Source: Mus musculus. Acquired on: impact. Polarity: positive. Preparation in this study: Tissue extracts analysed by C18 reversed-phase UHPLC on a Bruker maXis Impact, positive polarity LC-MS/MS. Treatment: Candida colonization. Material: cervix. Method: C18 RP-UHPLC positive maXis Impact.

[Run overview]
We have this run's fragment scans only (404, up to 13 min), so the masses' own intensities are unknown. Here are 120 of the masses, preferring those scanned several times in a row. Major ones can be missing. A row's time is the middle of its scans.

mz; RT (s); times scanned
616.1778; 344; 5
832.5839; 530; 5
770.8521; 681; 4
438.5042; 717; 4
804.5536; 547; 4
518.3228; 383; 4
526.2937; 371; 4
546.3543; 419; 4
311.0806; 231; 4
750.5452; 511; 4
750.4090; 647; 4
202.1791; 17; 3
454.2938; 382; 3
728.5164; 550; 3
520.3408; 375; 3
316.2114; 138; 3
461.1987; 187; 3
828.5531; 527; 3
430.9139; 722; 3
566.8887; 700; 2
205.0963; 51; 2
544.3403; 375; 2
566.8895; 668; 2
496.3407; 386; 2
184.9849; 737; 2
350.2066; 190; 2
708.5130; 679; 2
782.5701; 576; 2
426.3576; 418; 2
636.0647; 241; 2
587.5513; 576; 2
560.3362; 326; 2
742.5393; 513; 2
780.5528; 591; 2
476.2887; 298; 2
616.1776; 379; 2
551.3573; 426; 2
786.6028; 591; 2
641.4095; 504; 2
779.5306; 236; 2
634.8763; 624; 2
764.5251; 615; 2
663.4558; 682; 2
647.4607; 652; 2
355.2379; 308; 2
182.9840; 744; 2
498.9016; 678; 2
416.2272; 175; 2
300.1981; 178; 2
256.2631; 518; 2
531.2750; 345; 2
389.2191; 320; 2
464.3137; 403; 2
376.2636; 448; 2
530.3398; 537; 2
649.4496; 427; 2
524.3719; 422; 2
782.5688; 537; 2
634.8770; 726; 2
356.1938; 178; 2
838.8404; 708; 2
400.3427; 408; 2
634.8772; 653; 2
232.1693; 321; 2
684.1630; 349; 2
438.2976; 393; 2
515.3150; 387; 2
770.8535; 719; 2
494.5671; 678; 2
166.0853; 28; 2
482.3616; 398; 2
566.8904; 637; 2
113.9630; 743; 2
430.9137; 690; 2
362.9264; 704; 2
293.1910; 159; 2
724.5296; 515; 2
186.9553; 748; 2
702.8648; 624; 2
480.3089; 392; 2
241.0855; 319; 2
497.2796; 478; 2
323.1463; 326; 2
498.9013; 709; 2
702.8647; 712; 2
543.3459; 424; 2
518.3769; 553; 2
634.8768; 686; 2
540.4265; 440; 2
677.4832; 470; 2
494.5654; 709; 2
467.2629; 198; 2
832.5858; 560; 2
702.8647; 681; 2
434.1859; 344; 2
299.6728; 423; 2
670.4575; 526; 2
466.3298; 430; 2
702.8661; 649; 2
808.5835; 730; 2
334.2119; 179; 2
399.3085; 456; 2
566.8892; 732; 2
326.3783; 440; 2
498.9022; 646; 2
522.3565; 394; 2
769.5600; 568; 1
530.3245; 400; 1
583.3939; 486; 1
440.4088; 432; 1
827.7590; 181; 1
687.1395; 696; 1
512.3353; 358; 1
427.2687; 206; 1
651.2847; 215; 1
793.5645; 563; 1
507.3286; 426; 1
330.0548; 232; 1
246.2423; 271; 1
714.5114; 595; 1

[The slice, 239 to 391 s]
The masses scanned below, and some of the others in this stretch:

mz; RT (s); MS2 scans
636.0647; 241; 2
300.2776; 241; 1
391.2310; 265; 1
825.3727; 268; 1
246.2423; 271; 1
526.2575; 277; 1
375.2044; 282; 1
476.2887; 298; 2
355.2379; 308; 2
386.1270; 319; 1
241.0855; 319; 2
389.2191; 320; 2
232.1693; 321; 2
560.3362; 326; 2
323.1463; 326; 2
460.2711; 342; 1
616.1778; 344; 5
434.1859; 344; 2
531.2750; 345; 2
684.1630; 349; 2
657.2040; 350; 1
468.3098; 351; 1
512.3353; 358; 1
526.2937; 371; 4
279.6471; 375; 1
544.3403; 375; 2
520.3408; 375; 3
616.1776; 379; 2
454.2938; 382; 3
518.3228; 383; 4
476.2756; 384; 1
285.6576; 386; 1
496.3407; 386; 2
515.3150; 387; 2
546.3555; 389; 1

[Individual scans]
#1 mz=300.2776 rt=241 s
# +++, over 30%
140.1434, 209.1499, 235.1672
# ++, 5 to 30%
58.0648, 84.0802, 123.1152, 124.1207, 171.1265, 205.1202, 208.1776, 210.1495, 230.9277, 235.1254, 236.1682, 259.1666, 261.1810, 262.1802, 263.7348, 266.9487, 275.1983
Small ions: 84.0802 C5H10N+, 58.0648 C3H8N+.

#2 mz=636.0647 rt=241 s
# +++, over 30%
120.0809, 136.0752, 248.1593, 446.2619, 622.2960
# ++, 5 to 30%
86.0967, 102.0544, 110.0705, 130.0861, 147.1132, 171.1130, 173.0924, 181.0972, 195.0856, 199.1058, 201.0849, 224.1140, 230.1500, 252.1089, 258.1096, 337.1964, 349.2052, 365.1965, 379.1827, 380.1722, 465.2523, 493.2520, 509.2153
Small ions: 120.0809 C8H10N+, 110.0705 C5H8N3+, 102.0544 C4H8NO2+, 86.0967 C5H12N+.

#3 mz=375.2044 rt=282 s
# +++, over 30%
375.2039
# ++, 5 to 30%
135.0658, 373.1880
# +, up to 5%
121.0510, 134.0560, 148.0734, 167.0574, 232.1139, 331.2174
Ion formula probably C24H27N2O2+. A better scan would help confirm this.

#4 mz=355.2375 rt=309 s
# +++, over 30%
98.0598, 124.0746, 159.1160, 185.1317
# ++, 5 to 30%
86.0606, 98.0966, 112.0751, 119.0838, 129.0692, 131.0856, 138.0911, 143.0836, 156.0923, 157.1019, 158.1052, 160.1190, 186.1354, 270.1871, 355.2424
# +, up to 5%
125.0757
Fragment formulas: 185.1317 C14H17+, 159.1160 C12H15+, 124.0746 C7H10NO+. Ion formula probably C22H31N2O2+. Confidence 0.77.

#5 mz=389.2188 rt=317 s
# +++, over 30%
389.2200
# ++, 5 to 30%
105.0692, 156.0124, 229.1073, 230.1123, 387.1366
Ion formula probably C23H30N2NaO2+. A better scan would help confirm this.

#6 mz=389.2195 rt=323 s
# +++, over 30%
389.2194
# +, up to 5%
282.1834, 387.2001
Ion formula probably C23H30N2NaO2+. A better scan would help confirm this.

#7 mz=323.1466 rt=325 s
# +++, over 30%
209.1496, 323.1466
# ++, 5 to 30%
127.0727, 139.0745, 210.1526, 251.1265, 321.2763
Ion formula probably C15H24NaO6+. A better scan would help confirm this. Confidence 0.87.

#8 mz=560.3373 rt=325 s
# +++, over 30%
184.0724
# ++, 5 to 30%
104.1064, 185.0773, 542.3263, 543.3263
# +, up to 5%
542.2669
Probably LPC 20:4;O, C28H50NO8P, as [M+H]+. A better scan would help confirm this. Confidence 0.76.

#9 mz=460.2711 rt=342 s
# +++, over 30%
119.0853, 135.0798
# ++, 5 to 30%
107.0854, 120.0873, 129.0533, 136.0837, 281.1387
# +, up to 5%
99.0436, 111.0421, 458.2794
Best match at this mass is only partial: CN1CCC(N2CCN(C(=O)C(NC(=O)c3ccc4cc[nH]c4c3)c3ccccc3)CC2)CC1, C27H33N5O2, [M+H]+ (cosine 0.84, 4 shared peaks). Small ions: 119.0853 C9H11+, 107.0854 C8H11+.

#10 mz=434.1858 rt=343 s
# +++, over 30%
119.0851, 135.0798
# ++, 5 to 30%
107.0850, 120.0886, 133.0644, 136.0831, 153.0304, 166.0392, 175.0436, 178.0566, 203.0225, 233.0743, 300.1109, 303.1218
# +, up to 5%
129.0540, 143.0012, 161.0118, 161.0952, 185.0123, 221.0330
Small ions: 119.0851 C9H11+, 107.0850 C8H11+.

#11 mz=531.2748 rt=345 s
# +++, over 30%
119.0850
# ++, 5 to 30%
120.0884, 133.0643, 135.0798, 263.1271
Formula candidates: C25H43N2O8S+ 0.08. Small ions: 119.0850 C9H11+.

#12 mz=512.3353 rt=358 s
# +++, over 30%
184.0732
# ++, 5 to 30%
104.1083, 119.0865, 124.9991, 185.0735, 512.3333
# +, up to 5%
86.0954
A weak lead: LPC 16:0;O, C24H50NO8P, [M+H]+. Confidence 0.96.

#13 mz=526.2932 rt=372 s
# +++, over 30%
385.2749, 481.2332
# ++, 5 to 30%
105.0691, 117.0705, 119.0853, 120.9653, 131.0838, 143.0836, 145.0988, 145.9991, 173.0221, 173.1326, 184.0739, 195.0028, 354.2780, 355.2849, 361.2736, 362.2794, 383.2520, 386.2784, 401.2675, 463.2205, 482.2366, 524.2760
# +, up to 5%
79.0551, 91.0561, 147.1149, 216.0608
Ion formula probably C27H45NO7P+. Confidence 0.84. Likely class: Glycerophospholipids.

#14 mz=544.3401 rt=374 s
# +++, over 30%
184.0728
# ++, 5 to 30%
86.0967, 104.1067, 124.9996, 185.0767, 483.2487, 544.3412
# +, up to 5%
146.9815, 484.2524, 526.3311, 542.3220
Fragment formulas: 184.0728 C5H15NO4P+, 104.1067 C5H14NO+. Probably LPC 20:4, C28H50NO7P, as [M+H]+. Confidence 0.73.

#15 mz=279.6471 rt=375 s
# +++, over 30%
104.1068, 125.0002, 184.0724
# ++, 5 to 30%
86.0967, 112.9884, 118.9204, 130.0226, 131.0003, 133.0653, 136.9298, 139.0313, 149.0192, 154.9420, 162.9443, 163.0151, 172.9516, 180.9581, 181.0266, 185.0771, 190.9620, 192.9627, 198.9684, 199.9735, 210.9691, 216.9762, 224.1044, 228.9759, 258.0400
No confident match or formula.

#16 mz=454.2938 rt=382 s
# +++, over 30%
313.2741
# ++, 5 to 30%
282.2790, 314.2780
Assigned ions: 313.2741 C19H37O3+, 282.2790 C18H36NO+. Level 3: LPE 16:0 | C21H44NO7P | [M+H]+. Branching and the place of the chain on the backbone are not determined.

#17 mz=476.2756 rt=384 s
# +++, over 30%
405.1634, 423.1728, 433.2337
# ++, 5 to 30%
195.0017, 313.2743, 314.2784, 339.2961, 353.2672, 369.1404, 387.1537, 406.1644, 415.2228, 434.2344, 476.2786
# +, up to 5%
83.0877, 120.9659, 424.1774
Elutes with scan 16, and together they fit one molecule, C21H44NO7P, as [M+H]+ there and [M+Na]+ here. Fragments: 433.2337 C19H39NaO7P+, 415.2228 C19H37NaO6P+, 313.2743 C19H37O3+, 195.0017 C3H9NaO6P+. Probably LPE 16:0, C21H44NO7P, as [M+Na]+. Confidence 0.90.

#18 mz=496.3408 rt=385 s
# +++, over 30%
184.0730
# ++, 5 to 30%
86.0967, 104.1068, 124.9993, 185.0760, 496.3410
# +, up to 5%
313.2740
Lipid: LPC 16:0 (C24H50NO7P, [M+H]+). Branching and the place of the chain on the backbone are not determined.

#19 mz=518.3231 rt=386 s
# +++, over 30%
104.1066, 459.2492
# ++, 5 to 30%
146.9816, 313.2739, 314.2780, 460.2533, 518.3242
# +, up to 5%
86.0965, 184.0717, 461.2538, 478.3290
Elutes with scan 18, and the two masses fit one molecule, C24H50NO7P, as [M+H]+ there and [M+Na]+ here. Tentative: LPC 16:0 (C24H50NO7P, [M+Na]+). The spectrum gives chain length, not branching or attachment site.

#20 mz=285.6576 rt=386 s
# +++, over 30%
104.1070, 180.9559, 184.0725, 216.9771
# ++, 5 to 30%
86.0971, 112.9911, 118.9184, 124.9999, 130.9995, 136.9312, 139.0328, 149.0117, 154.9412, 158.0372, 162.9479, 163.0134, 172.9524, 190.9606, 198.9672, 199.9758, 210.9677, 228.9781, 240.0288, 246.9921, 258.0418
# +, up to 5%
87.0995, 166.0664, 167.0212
Reads as inorganic or metal-containing ion. A better scan would help confirm this. Confidence 0.67.

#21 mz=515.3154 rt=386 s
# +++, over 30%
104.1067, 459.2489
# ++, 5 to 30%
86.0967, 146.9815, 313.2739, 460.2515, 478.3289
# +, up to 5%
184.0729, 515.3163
Losses from the precursor: C4H8 to 459.2489. Small ions: 104.1067 C5H14NO+, 86.0967 C5H12N+.

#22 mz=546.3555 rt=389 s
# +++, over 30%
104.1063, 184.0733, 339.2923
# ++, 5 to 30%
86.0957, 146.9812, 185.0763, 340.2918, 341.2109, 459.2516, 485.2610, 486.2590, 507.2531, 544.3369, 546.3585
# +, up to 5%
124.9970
Assigned product ions: 184.0733 C5H15NO4P+, 104.1063 C5H14NO+. Likely formula C28H52NO7P ([M+H]+, ion C28H53NO7P+). Confidence 0.95.

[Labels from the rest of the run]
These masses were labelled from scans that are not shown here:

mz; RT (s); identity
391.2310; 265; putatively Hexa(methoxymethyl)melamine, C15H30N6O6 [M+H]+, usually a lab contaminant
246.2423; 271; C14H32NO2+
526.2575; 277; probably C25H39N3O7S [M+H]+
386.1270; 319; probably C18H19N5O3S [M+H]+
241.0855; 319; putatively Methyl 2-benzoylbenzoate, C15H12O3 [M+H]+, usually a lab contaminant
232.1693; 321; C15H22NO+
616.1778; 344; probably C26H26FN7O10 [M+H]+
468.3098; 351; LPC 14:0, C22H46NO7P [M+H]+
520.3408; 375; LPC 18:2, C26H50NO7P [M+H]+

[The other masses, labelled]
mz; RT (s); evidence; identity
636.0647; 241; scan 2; not assigned
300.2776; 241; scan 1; not assigned
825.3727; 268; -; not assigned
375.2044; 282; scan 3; tentatively C24H27N2O2+
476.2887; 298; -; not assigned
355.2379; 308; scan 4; tentatively C22H31N2O2+
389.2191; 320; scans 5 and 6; tentatively C23H30N2NaO2+
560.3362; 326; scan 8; likely LPC 20:4;O, C28H50NO8P [M+H]+
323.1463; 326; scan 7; tentatively C15H24NaO6+
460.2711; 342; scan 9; not assigned
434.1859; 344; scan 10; not assigned
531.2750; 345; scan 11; not assigned
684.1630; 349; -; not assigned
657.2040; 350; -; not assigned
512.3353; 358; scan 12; tentatively LPC 16:0;O, C24H50NO8P [M+H]+
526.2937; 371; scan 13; tentatively C27H45NO7P+
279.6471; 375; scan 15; not assigned
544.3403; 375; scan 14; likely LPC 20:4, C28H50NO7P [M+H]+
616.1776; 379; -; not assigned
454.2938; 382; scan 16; LPE 16:0, C21H44NO7P [M+H]+
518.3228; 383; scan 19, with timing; probably [M+Na]+ of the molecule that gives 496.3407 (LPC 16:0)
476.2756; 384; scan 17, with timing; probably [M+Na]+ of the molecule that gives 454.2938 (LPE 16:0)
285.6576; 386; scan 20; probably an inorganic or metal-containing ion
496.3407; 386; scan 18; LPC 16:0, C24H50NO7P [M+H]+
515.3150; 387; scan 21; not assigned
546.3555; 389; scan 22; probably C28H52NO7P [M+H]+

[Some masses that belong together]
- At 382 s, 2 masses probably come from one molecule, LPE 16:0 (C21H44NO7P): 454.2938 [M+H]+ and 476.2756 [M+Na]+.
- At 386 s, 2 masses probably come from one molecule, LPC 16:0 (C24H50NO7P): 496.3407 [M+H]+ and 518.3228 [M+Na]+.